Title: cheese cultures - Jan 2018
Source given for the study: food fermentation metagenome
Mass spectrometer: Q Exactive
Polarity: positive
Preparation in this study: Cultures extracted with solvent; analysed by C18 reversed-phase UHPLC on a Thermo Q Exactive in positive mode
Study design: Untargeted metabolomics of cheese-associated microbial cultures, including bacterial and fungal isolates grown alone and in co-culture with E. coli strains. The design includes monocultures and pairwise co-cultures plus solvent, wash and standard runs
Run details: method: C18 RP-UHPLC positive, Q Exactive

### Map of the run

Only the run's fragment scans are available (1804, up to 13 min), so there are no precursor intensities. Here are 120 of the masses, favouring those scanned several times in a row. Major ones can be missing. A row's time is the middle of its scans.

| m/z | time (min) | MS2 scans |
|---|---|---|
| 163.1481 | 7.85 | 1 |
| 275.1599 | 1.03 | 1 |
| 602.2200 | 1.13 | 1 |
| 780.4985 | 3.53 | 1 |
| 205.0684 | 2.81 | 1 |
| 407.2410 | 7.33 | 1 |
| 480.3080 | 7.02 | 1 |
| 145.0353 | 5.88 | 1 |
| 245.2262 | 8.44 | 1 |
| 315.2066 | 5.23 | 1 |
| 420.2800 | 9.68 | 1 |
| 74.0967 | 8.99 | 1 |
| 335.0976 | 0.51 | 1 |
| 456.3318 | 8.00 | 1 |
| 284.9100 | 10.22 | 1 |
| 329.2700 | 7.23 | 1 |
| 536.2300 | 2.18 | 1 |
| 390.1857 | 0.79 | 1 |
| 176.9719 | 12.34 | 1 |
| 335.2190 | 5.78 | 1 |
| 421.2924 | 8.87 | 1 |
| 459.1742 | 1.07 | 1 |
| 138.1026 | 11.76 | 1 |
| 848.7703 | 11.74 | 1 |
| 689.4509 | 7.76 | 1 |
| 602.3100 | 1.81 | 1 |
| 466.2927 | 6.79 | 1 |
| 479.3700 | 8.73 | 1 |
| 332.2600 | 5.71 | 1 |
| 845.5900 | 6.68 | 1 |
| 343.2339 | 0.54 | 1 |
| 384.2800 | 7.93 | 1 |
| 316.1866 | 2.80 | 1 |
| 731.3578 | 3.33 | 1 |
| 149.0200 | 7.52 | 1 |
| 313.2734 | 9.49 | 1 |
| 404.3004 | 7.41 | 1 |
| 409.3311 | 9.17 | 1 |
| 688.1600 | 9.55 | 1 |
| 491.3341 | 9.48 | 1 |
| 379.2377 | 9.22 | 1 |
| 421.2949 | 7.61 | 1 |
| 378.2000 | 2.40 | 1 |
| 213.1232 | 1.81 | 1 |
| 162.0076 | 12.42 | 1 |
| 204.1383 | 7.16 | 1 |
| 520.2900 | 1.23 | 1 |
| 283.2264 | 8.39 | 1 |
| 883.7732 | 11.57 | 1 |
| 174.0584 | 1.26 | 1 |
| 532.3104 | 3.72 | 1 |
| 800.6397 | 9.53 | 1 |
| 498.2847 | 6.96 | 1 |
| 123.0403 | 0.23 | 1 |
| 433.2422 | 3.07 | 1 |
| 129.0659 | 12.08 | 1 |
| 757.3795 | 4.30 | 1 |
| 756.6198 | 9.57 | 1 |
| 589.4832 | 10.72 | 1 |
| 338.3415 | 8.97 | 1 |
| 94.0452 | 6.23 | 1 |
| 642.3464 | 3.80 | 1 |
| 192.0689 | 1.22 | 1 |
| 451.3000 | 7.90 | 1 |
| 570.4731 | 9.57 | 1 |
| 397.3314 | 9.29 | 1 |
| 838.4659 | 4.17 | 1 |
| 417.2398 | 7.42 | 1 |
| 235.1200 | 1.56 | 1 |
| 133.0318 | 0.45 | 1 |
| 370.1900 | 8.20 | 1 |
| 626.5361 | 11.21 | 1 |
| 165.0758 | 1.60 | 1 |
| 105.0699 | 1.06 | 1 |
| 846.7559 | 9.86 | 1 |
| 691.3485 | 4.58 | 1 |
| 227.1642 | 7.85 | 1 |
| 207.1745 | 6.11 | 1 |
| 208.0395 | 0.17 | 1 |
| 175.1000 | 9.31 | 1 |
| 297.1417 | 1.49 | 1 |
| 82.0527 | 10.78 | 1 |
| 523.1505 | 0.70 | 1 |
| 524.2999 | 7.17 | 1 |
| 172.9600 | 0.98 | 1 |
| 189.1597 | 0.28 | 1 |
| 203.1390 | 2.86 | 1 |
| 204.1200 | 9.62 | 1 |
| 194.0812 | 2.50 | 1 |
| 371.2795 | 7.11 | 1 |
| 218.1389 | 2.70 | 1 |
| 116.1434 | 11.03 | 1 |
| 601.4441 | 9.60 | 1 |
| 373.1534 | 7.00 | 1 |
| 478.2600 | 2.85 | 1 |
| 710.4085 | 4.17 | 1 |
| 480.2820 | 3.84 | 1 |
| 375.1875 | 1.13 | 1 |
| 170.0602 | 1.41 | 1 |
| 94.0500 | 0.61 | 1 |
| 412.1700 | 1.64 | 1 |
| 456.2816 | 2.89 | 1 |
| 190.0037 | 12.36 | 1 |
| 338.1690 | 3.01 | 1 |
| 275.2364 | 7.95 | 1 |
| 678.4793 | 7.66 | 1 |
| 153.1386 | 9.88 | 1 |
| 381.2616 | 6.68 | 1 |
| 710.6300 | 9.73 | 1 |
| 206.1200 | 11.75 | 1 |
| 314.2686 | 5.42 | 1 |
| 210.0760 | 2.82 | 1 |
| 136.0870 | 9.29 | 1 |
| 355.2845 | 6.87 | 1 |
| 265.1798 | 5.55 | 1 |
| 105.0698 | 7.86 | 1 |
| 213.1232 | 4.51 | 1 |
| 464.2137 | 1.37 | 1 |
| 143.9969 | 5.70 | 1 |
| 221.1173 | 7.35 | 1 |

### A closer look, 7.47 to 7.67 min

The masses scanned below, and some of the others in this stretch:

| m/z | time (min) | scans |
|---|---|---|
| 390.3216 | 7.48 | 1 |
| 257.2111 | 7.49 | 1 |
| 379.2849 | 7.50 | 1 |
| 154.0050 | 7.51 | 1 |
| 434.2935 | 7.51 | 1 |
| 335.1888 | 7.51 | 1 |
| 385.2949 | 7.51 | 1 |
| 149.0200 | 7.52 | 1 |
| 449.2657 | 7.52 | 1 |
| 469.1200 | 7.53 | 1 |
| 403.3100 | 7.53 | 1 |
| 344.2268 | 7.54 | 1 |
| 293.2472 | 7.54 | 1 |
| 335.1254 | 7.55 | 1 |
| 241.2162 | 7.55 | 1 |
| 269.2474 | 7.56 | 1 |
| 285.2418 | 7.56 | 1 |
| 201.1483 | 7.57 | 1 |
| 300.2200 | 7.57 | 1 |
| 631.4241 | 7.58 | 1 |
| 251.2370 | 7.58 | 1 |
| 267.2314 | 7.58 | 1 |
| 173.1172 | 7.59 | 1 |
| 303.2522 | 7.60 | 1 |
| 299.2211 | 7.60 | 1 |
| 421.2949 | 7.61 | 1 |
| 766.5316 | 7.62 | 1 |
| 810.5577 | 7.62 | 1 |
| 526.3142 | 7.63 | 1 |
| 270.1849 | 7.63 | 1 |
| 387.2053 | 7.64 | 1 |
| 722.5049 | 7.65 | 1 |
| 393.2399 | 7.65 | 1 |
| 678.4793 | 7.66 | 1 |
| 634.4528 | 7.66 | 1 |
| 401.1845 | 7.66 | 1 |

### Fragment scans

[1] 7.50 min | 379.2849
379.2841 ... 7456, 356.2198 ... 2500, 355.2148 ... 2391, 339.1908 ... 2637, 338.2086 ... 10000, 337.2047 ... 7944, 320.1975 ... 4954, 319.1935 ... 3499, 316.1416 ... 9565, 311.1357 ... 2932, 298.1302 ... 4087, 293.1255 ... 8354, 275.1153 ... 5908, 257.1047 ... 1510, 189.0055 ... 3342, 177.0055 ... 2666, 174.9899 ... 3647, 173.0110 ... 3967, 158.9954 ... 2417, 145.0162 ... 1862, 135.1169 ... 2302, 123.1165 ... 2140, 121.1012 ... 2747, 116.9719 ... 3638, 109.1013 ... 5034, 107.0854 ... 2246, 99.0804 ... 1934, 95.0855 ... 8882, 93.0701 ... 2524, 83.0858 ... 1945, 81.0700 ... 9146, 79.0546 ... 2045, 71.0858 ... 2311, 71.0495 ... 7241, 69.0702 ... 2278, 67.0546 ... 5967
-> Tentative composition C23H39O4+. This scan alone may not settle the call. Much of the strong signal is not assigned to this ion.

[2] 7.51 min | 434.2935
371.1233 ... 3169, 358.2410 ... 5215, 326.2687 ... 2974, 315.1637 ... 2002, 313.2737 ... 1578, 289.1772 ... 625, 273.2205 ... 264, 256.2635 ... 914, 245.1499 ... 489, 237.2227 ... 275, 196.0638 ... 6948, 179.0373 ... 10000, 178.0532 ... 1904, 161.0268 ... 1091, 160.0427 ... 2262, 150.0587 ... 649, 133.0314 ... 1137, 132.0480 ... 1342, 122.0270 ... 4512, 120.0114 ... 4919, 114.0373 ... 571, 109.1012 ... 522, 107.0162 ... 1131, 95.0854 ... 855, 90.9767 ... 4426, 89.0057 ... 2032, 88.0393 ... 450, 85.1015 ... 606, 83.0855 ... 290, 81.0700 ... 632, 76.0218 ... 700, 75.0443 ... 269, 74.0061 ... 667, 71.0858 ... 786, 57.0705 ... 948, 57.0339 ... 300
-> Ion C22H44NO5S+, likely [M+H]+ of C22H43NO5S; structure open. Confidence 0.98. Likely class: Carboxylic acids and derivatives.
Assigned peaks:
  358.2410: C19H36NO3S+ (loss of C3H8O2)
  326.2687: C19H36NO3+
  313.2737: C19H37O3+
  256.2635: C16H34NO+
  196.0638: C6H14NO4S+
  179.0373: C6H11O4S+
  178.0532: C6H12NO3S+
  161.0268: C6H9O3S+
  160.0427: C6H10NO2S+
  150.0587: C5H12NO2S+
  133.0314: C5H9O2S+
  132.0480: C5H10NOS+
  122.0270: C3H8NO2S+
  120.0114: C3H6NO2S+
  114.0373: C5H8NS+
  109.1012: C8H13+
  107.0162: C3H7O2S+
  95.0854: C7H11+
  89.0057: C3H5OS+
  88.0393: C3H6NO2+
  85.1015: C6H13+
  81.0700: C6H9+
  76.0218: C2H6NS+
  74.0061: C2H4NS+
  71.0858: C5H11+
  57.0705: C4H9+
Structure candidates for C22H43NO5S [M+H]+, most likely first:
  CCCCCCCCCCCCCCCC(=O)NC(CSCC(O)CO)C(=O)O (50%)
  CCCCCCCCCCCCCCCC(=O)NC(CSC(CO)CO)C(=O)O (9%)
  none of these (41%)

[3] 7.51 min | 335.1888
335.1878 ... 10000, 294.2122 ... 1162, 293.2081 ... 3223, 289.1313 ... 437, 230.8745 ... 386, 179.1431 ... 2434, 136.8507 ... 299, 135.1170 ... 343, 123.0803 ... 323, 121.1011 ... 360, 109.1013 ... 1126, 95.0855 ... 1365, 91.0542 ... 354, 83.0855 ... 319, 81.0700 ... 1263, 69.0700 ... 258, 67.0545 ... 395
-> By mass alone: 135.1170 C10H15+, 123.0803 C8H11O+, 121.1011 C9H13+, 109.1013 C8H13+, 95.0855 C7H11+, 91.0542 C7H7+, 83.0855 C6H11+, 81.0700 C6H9+, 69.0700 C5H9+, 67.0545 C5H7+.

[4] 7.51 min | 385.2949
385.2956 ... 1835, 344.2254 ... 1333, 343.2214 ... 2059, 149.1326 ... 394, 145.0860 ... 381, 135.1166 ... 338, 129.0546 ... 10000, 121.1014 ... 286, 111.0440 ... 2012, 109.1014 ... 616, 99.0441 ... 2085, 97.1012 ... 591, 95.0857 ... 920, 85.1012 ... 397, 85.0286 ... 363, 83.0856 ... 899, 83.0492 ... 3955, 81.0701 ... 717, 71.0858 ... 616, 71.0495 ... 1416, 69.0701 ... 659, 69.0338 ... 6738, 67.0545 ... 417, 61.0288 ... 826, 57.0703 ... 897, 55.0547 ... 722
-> Ion formula C22H41O5+; adduct and structure open. Confidence 1.00. Likely class: Fatty Acyls.
Assigned peaks:
  385.2956: precursor
  129.0546: C6H9O3+
  111.0440: C6H7O2+
  109.1014: C8H13+
  99.0441: C5H7O2+
  97.1012: C7H13+
  95.0857: C7H11+
  83.0856: C6H11+
  83.0492: C5H7O+
  81.0701: C6H9+
  71.0858: C5H11+
  71.0495: C4H7O+
  69.0701: C5H9+
  69.0338: C4H5O+
  67.0545: C5H7+
  61.0288: C2H5O2+
  57.0703: C4H9+
  55.0547: C4H7+

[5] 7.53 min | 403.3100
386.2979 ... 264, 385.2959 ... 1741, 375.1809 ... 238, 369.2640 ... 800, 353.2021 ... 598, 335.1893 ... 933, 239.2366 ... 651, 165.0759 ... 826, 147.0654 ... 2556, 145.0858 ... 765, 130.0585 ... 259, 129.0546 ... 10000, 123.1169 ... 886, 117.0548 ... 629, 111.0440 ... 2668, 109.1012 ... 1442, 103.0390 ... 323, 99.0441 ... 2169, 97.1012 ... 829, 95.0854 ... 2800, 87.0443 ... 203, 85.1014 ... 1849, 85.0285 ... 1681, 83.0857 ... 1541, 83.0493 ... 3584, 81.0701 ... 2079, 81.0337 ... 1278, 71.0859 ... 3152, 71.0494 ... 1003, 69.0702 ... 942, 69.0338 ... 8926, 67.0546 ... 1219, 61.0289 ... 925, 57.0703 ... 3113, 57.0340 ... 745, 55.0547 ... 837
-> By mass alone: 165.0759 C6H13O5+, 147.0654 C6H11O4+, 145.0858 C7H13O3+, 129.0546 C6H9O3+, 123.1169 C9H15+, 117.0548 C5H9O3+, 111.0440 C6H7O2+, 109.1012 C8H13+, 99.0441 C5H7O2+, 97.1012 C7H13+, 95.0854 C7H11+, 85.1014 C6H13+, 85.0285 C4H5O2+, 83.0857 C6H11+, 83.0493 C5H7O+, 81.0701 C6H9+, 81.0337 C5H5O+, 71.0859 C5H11+, 71.0494 C4H7O+, 69.0702 C5H9+, 69.0338 C4H5O+, 67.0546 C5H7+, 61.0289 C2H5O2+, 57.0703 C4H9+, 57.0340 C3H5O+, 55.0547 C4H7+.

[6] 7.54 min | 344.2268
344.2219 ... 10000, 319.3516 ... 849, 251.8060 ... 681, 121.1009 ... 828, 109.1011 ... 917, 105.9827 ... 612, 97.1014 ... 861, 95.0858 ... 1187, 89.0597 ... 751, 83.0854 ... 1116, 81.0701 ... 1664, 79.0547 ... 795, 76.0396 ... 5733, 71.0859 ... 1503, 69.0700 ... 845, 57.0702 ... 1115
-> By mass alone: 121.1009 C9H13+, 109.1011 C8H13+, 97.1014 C7H13+, 95.0858 C7H11+, 89.0597 C4H9O2+, 83.0854 C6H11+, 81.0701 C6H9+, 79.0547 C6H7+, 76.0396 C2H6NO2+, 71.0859 C5H11+, 69.0700 C5H9+, 57.0702 C4H9+.

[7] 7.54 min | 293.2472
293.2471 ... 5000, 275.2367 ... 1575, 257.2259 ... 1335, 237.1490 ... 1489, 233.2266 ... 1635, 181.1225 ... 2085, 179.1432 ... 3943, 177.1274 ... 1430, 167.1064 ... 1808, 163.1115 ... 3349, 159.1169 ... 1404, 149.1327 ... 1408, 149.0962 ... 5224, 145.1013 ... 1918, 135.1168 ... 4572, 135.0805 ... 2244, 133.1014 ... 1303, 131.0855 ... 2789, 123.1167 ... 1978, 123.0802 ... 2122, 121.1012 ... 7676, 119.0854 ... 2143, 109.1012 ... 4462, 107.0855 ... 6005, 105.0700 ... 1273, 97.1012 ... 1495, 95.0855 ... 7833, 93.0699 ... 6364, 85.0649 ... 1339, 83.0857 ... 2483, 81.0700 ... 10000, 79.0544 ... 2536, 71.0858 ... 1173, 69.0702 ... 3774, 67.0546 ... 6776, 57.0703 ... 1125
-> Tentatively the lipid FA 18:3 methyl ester (C19H32O2, [M+H]+). Confidence 0.80.
Assigned peaks:
  293.2471: precursor
  275.2367: C19H31O+ (loss of H2O)
  257.2259: C19H29+ (loss of 2 H2O)
  233.2266: C17H29+ (loss of C2H4O2)
  181.1225: C11H17O2+
  179.1432: C12H19O+
  177.1274: C12H17O+
  167.1064: C10H15O2+
  163.1115: C11H15O+
  159.1169: C12H15+
  149.1327: C11H17+
  149.0962: C10H13O+
  145.1013: C11H13+
  135.1168: C10H15+
  135.0805: C9H11O+
  133.1014: C10H13+
  131.0855: C10H11+
  123.1167: C9H15+
  123.0802: C8H11O+
  121.1012: C9H13+
  119.0854: C9H11+
  109.1012: C8H13+
  107.0855: C8H11+
  105.0700: C8H9+
  97.1012: C7H13+
  95.0855: C7H11+
  93.0699: C7H9+
  85.0649: C5H9O+
  83.0857: C6H11+
  81.0700: C6H9+
  79.0544: C6H7+
  71.0858: C5H11+
  69.0702: C5H9+
  67.0546: C5H7+
  57.0703: C4H9+

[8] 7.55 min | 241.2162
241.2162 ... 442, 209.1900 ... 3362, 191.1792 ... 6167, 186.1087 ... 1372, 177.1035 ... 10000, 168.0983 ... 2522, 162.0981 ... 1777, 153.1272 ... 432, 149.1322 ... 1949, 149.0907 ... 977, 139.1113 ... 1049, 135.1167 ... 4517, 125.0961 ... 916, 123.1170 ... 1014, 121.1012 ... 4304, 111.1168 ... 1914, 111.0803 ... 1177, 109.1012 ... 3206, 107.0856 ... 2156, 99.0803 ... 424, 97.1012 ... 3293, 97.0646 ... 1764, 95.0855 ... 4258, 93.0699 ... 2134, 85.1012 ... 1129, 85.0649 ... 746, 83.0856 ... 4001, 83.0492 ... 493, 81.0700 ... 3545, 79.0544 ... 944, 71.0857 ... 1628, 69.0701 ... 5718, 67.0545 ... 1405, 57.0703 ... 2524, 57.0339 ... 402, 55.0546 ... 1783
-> Ion C15H29O2+, likely [M+H]+ of C15H28O2; structure open. Confidence 0.75. Likely class: Fatty Acyls.
Assigned peaks:
  241.2162: precursor
  209.1900: C14H25O+ (loss of CH4O)
  191.1792: C14H23+
  153.1272: C10H17O+ (loss of C5H12O)
  139.1113: C9H15O+
  125.0961: C8H13O+
  123.1170: C9H15+
  121.1012: C9H13+
  111.1168: C8H15+
  111.0803: C7H11O+
  109.1012: C8H13+
  107.0856: C8H11+
  99.0803: C6H11O+
  97.1012: C7H13+
  97.0646: C6H9O+
  95.0855: C7H11+
  93.0699: C7H9+
  85.1012: C6H13+
  85.0649: C5H9O+
  83.0856: C6H11+
  83.0492: C5H7O+
  81.0700: C6H9+
  79.0544: C6H7+
  71.0857: C5H11+
  69.0701: C5H9+
  67.0545: C5H7+
  57.0703: C4H9+
  57.0339: C3H5O+
  55.0546: C4H7+

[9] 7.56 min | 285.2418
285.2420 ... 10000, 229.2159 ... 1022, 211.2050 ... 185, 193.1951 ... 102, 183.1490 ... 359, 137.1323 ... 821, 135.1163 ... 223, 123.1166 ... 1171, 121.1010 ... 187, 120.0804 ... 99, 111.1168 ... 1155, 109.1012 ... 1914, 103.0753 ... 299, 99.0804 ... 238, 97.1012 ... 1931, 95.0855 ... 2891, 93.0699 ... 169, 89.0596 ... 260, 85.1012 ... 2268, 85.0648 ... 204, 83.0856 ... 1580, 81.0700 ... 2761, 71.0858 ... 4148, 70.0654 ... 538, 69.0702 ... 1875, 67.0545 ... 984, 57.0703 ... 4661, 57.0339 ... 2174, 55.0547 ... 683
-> Level 4: C17H33O3+.
Assigned peaks:
  285.2420: precursor
  229.2159: C14H29O2+ (loss of C3H4O)
  137.1323: C10H17+
  135.1163: C10H15+
  123.1166: C9H15+
  121.1010: C9H13+
  111.1168: C8H15+
  109.1012: C8H13+
  103.0753: C5H11O2+
  99.0804: C6H11O+
  97.1012: C7H13+
  95.0855: C7H11+
  85.1012: C6H13+
  85.0648: C5H9O+
  83.0856: C6H11+
  81.0700: C6H9+
  71.0858: C5H11+
  69.0702: C5H9+
  67.0545: C5H7+
  57.0703: C4H9+
  57.0339: C3H5O+
  55.0547: C4H7+

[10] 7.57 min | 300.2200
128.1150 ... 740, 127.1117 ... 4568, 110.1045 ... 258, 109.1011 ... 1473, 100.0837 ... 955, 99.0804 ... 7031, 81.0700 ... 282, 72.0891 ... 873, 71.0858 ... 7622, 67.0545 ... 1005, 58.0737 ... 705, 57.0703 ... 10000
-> By mass alone: 109.1011 C8H13+, 99.0804 C6H11O+, 71.0858 C5H11+, 67.0545 C5H7+, 57.0703 C4H9+.

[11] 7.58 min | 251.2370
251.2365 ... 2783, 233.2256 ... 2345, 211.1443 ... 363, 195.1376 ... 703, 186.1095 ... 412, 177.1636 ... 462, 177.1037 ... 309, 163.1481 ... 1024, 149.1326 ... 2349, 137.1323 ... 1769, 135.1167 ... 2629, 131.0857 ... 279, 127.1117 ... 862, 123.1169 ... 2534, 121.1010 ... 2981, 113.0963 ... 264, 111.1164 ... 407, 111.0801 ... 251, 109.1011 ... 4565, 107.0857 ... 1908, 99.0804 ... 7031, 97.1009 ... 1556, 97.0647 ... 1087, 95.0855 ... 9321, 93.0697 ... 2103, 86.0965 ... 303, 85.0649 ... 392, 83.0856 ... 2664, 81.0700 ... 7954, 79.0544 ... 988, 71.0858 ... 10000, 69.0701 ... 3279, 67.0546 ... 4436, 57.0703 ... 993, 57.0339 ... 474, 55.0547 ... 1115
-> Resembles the [M+H-H2O]+ spectrum of FA 16:1 (m/z 237.2213); the precursor differs by +CH2. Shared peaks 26, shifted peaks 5. That gives C17H31O+. Most simply one more CH2 (methylated form or homolog), position undetermined. Treat the relationship as a lead only.
Assigned peaks:
  251.2365: precursor
  233.2256: C17H29+ (loss of H2O)
  177.1636: C13H21+ (loss of C4H10O)
  163.1481: C12H19+ (loss of C5H12O)
  149.1326: C11H17+
  137.1323: C10H17+
  135.1167: C10H15+
  127.1117: C8H15O+
  123.1169: C9H15+
  121.1010: C9H13+
  113.0963: C7H13O+
  111.1164: C8H15+
  111.0801: C7H11O+
  109.1011: C8H13+
  107.0857: C8H11+
  99.0804: C6H11O+
  97.1009: C7H13+
  97.0647: C6H9O+
  95.0855: C7H11+
  93.0697: C7H9+
  85.0649: C5H9O+
  83.0856: C6H11+
  81.0700: C6H9+
  79.0544: C6H7+
  71.0858: C5H11+
  69.0701: C5H9+
  67.0546: C5H7+
  57.0703: C4H9+
  57.0339: C3H5O+
  55.0547: C4H7+

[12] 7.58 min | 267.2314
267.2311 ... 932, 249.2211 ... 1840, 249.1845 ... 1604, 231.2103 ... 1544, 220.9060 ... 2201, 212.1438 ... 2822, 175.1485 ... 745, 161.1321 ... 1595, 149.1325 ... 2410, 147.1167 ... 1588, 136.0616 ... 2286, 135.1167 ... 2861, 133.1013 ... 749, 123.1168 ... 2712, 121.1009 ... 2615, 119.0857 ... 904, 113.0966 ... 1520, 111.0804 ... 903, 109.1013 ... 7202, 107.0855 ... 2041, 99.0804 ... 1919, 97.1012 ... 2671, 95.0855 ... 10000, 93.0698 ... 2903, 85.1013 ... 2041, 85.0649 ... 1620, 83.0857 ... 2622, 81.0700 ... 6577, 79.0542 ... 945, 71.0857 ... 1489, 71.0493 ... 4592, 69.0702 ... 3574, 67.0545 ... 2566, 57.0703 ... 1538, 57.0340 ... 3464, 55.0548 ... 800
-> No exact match. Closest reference: FA 18:1 ([M+H]+ 283.2632), shifted by -16.0313 (-CH4). 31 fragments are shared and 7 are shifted. So [M+H]+ of C17H30O2. The scaffold is a hypothesis.
Assigned peaks:
  267.2311: precursor
  249.2211: C17H29O+ (loss of H2O)
  231.2103: C17H27+ (loss of 2 H2O)
  149.1325: C11H17+
  135.1167: C10H15+
  133.1013: C10H13+
  123.1168: C9H15+
  121.1009: C9H13+
  119.0857: C9H11+
  113.0966: C7H13O+
  111.0804: C7H11O+
  109.1013: C8H13+
  107.0855: C8H11+
  99.0804: C6H11O+
  97.1012: C7H13+
  95.0855: C7H11+
  93.0698: C7H9+
  85.1013: C6H13+
  85.0649: C5H9O+
  83.0857: C6H11+
  81.0700: C6H9+
  79.0542: C6H7+
  71.0857: C5H11+
  71.0493: C4H7O+
  69.0702: C5H9+
  67.0545: C5H7+
  57.0703: C4H9+
  57.0340: C3H5O+
  55.0548: C4H7+

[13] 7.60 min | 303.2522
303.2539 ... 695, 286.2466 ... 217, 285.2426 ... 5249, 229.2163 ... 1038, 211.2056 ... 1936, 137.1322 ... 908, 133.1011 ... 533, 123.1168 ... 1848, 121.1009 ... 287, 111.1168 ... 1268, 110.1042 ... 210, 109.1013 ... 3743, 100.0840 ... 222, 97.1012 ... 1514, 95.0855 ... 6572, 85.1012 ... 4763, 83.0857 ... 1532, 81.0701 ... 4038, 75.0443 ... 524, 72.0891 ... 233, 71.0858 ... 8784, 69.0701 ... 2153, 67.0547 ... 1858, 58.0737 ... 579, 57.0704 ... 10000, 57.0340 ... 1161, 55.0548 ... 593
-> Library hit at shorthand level: MG 14:0 | C17H34O4 | [M+H]+. Branching and the place of the chain on the backbone are not determined.
Assigned peaks:
  303.2539: precursor
  285.2426: C17H33O3+ (loss of H2O)
  229.2163: C14H29O2+ (loss of C3H6O2)
  211.2056: C14H27O+ (loss of C3H8O3)
  137.1322: C10H17+
  123.1168: C9H15+
  111.1168: C8H15+
  109.1013: C8H13+
  97.1012: C7H13+
  95.0855: C7H11+
  85.1012: C6H13+
  83.0857: C6H11+
  81.0701: C6H9+
  75.0443: C3H7O2+
  71.0858: C5H11+
  69.0701: C5H9+
  67.0547: C5H7+
  57.0704: C4H9+
  57.0340: C3H5O+
  55.0548: C4H7+

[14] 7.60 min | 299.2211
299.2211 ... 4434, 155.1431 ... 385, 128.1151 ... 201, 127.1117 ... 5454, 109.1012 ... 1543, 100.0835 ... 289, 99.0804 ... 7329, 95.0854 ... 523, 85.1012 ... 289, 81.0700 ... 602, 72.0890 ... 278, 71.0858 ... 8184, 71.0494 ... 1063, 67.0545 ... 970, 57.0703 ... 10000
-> Formula candidates: C17H31O4+ 0.83. The first would be C17H30O4 as [M+H]+. Under C17H31O4+: assigned product ions: 127.1117 C8H15O+, 109.1012 C8H13+, 99.0804 C6H11O+, 95.0854 C7H11+, 81.0700 C6H9+, 71.0858 C5H11+, 71.0494 C4H7O+, 67.0545 C5H7+, 57.0703 C4H9+.

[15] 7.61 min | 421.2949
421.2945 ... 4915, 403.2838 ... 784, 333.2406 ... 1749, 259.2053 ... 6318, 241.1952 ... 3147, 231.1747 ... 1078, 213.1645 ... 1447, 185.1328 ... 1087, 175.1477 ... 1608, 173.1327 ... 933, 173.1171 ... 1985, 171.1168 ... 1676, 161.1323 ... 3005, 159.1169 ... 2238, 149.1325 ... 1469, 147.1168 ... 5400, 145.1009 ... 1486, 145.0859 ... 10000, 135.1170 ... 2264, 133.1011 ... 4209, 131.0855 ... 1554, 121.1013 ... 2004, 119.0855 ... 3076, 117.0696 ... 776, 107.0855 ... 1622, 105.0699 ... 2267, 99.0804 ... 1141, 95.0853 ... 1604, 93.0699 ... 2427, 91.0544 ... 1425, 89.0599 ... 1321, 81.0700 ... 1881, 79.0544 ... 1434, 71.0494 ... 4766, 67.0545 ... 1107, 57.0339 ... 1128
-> Ion formula C25H41O5+; adduct and structure open. Confidence 1.00.
Assigned peaks:
  421.2945: precursor
  403.2838: C25H39O4+ (loss of H2O)
  259.2053: C18H27O+
  241.1952: C18H25+
  231.1747: C16H23O+
  213.1645: C16H21+
  185.1328: C14H17+
  175.1477: C13H19+
  173.1327: C13H17+
  173.1171: C9H17O3+
  171.1168: C13H15+
  161.1323: C12H17+
  159.1169: C12H15+
  149.1325: C11H17+
  147.1168: C11H15+
  145.1009: C11H13+
  145.0859: C7H13O3+
  135.1170: C10H15+
  133.1011: C10H13+
  131.0855: C10H11+
  121.1013: C9H13+
  119.0855: C9H11+
  117.0696: C9H9+
  107.0855: C8H11+
  105.0699: C8H9+
  99.0804: C6H11O+
  95.0853: C7H11+
  93.0699: C7H9+
  91.0544: C7H7+
  81.0700: C6H9+
  79.0544: C6H7+
  71.0494: C4H7O+
  67.0545: C5H7+
  57.0339: C3H5O+

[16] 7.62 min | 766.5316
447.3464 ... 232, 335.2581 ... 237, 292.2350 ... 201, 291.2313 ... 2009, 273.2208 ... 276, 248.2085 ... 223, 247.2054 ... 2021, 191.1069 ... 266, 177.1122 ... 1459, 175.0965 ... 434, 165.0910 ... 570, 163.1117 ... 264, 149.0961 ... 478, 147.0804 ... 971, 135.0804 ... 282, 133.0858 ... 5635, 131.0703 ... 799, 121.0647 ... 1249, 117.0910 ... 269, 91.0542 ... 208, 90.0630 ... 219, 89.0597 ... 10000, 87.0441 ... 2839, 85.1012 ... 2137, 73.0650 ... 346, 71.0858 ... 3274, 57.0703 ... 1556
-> [M+NH4]+ of C39H72O13; a weak lead is CCCCCCCCCc1ccc(OCCOCCOCCOCCOCCOCCOCCOCCOCCOCCOCCOCCO)cc1 or something close to it. Confidence 0.52.
Assigned peaks:
  291.2313: C19H31O2+
  247.2054: C17H27O+
  177.1122: C8H17O4+
  175.0965: C8H15O4+
  165.0910: C10H13O2+
  149.0961: C10H13O+
  147.0804: C10H11O+
  133.0858: C6H13O3+
  131.0703: C6H11O3+
  121.0647: C8H9O+
  89.0597: C4H9O2+
  87.0441: C4H7O2+
  85.1012: C6H13+
  71.0858: C5H11+
  57.0703: C4H9+
Structure candidates for C39H72O13 [M+NH4]+, most likely first:
  CCCCCCCCCc1ccc(OCCOCCOCCOCCOCCOCCOCCOCCOCCOCCOCCOCCO)cc1 (33%)
  CCCCCCC(C)(C)c1ccc(OCCOCCOCCOCCOCCOCCOCCOCCOCCOCCOCCOCCO)cc1 (4%)
  none of these (63%)

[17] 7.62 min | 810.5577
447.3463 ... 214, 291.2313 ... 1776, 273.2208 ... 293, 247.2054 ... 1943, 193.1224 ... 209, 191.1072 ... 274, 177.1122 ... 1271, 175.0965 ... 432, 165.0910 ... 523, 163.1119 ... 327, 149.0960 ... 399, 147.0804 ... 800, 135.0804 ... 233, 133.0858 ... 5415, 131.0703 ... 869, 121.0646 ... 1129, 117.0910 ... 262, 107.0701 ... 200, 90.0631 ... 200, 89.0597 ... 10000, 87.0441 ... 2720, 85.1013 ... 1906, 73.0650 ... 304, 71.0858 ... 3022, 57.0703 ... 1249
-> [M+NH4]+ of C41H76O14; a weak lead is CCCCCCCCCc1ccc(OCCOCCOCCOCCOCCOCCOCCOCCOCCOCCOCCOCCOCCO)cc1 or something close to it. Confidence 0.52.
Assigned peaks:
  291.2313: C19H31O2+
  247.2054: C17H27O+
  177.1122: C8H17O4+
  175.0965: C8H15O4+
  165.0910: C10H13O2+
  147.0804: C10H11O+
  133.0858: C6H13O3+
  131.0703: C6H11O3+
  121.0646: C8H9O+
  89.0597: C4H9O2+
  87.0441: C4H7O2+
  85.1013: C6H13+
  71.0858: C5H11+
  57.0703: C4H9+
Structure candidates for C41H76O14 [M+NH4]+, most likely first:
  CCCCCCCCCc1ccc(OCCOCCOCCOCCOCCOCCOCCOCCOCCOCCOCCOCCOCCO)cc1 (23%)
  CCCCCCC(C)(C)c1ccc(OCCOCCOCCOCCOCCOCCOCCOCCOCCOCCOCCOCCOCCO)cc1 (5%)
  CCC(C)CCC(CC)c1ccc(OCCOCCOCCOCCOCCOCCOCCOCCOCCOCCOCCOCCOCCO)cc1 (5%)
  CCCCCC(C)(CC)c1ccc(OCCOCCOCCOCCOCCOCCOCCOCCOCCOCCOCCOCCOCCO)cc1 (3%)
  none of these (64%)

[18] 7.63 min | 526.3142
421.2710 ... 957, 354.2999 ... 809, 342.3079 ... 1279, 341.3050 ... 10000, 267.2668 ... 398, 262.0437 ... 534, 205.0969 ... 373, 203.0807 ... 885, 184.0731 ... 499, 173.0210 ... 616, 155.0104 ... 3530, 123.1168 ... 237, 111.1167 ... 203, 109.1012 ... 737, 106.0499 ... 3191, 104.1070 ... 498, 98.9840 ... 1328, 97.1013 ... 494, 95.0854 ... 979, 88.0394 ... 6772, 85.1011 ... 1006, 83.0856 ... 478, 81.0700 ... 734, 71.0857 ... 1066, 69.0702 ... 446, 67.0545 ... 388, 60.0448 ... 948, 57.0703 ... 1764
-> Tentatively the lipid LPS 18:0 (C24H48NO9P, [M+H]+). Confidence 0.69.
Assigned peaks:
  421.2710: C21H42O6P+
  354.2999: C21H40NO3+
  341.3050: C21H41O3+
  184.0731: C5H15NO4P+
  173.0210: C3H10O6P+
  155.0104: C3H8O5P+
  109.1012: C8H13+
  106.0499: C3H8NO3+
  104.1070: C5H14NO+
  98.9840: H4O4P+
  97.1013: C7H13+
  95.0854: C7H11+
  88.0394: C3H6NO2+
  85.1011: C6H13+
  83.0856: C6H11+
  81.0700: C6H9+
  71.0857: C5H11+
  69.0702: C5H9+
  60.0448: C2H6NO+
  57.0703: C4H9+

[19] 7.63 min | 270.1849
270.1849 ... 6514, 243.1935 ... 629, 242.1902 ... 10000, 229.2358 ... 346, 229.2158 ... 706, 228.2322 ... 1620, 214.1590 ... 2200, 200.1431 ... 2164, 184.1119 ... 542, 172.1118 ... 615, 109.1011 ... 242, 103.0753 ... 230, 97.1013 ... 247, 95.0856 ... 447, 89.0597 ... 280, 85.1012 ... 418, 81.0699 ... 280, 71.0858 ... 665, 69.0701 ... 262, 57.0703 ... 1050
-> Ion C18H24NO+, likely [M+H]+ of C18H23NO; structure open. This scan alone may not settle the call. Confidence 0.72.
Assigned peaks:
  270.1849: precursor
  242.1902: C17H24N+ (loss of CO)
  214.1590: C15H20N+ (loss of C3H4O)
  200.1431: C14H18N+ (loss of C4H6O)
  184.1119: C13H14N+ (loss of C5H10O)
  172.1118: C12H14N+ (loss of C6H10O)
  95.0856: C7H11+
  85.1012: C6H13+
  71.0858: C5H11+
  57.0703: C4H9+

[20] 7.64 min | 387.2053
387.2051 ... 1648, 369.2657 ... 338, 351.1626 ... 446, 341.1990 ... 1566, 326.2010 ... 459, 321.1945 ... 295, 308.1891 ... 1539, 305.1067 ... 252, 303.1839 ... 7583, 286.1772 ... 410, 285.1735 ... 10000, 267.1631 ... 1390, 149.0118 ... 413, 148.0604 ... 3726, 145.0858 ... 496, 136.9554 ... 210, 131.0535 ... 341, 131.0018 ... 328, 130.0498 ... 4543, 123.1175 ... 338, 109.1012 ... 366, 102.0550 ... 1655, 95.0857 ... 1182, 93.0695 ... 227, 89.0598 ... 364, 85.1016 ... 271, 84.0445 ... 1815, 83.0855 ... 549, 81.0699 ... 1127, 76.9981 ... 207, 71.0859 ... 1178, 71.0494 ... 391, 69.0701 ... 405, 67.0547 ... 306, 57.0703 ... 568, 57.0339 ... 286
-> Losses from the precursor: CH2O2 to 341.1990. By mass alone: 130.0498 C5H8NO3+, 102.0550 C4H8NO2+, 95.0857 C7H11+, 84.0445 C4H6NO+, 83.0855 C6H11+, 81.0699 C6H9+, 71.0859 C5H11+, 57.0703 C4H9+. Formula candidates: C17H31N4O4S+ 0.12.

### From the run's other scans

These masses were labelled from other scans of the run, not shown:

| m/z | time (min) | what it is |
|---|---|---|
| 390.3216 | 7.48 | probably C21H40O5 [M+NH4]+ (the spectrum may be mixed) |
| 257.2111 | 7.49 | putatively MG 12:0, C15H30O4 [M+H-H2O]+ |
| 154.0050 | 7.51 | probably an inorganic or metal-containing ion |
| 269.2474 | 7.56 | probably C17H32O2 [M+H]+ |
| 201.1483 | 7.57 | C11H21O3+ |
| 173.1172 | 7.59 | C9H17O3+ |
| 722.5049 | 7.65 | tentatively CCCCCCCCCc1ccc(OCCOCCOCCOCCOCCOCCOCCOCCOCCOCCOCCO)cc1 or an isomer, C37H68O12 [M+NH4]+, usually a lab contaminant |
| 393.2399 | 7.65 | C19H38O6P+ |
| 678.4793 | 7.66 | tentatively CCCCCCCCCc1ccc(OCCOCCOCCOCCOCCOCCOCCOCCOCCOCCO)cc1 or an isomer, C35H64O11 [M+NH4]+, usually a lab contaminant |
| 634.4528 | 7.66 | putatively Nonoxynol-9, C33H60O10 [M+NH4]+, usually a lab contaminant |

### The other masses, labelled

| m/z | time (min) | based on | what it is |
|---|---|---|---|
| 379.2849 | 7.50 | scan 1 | tentatively C23H39O4+ (the spectrum may be mixed) |
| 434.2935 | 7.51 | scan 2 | probably C22H43NO5S [M+H]+ |
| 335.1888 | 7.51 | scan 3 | unassigned |
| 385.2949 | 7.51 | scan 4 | C22H41O5+ |
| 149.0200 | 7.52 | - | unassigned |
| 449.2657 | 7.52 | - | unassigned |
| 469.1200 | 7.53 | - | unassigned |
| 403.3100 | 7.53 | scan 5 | unassigned |
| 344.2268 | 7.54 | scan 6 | unassigned |
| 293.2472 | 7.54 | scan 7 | tentatively FA 18:3 methyl ester, C19H32O2 [M+H]+ |
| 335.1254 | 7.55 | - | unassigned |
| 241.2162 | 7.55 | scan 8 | probably C15H28O2 [M+H]+ |
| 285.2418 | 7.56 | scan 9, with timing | probably [M+H-H2O]+ of the molecule that gives 303.2522 (putatively MG 14:0) |
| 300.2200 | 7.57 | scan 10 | unassigned |
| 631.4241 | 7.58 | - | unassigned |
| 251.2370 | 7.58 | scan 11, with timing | probably [M+H-H2O]+ of the molecule that gives 269.2474 (C17H32O2) |
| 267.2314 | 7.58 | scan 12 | probably C17H30O2 [M+H]+ |
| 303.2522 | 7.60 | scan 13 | putatively MG 14:0, C17H34O4 [M+H]+ |
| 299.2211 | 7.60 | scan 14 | unassigned |
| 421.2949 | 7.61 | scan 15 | C25H41O5+ |
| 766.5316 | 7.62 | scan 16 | tentatively CCCCCCCCCc1ccc(OCCOCCOCCOCCOCCOCCOCCOCCOCCOCCOCCOCCO)cc1 or an isomer, C39H72O13 [M+NH4]+, usually a lab contaminant |
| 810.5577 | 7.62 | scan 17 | tentatively CCCCCCCCCc1ccc(OCCOCCOCCOCCOCCOCCOCCOCCOCCOCCOCCOCCOCCO)cc1 or an isomer, C41H76O14 [M+NH4]+, usually a lab contaminant |
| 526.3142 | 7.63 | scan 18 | tentatively LPS 18:0, C24H48NO9P [M+H]+ |
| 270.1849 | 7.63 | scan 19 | probably C18H23NO [M+H]+ |
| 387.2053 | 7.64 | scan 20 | unassigned |
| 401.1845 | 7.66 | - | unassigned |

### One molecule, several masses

- At 7.56 min, 2 masses probably come from one molecule, C17H32O2: 269.2474 [M+H]+ and 251.2370 [M+H-H2O]+.
- At 7.60 min, 2 masses probably come from one molecule, putatively MG 14:0 (C17H34O4): 303.2522 [M+H]+ and 285.2418 [M+H-H2O]+.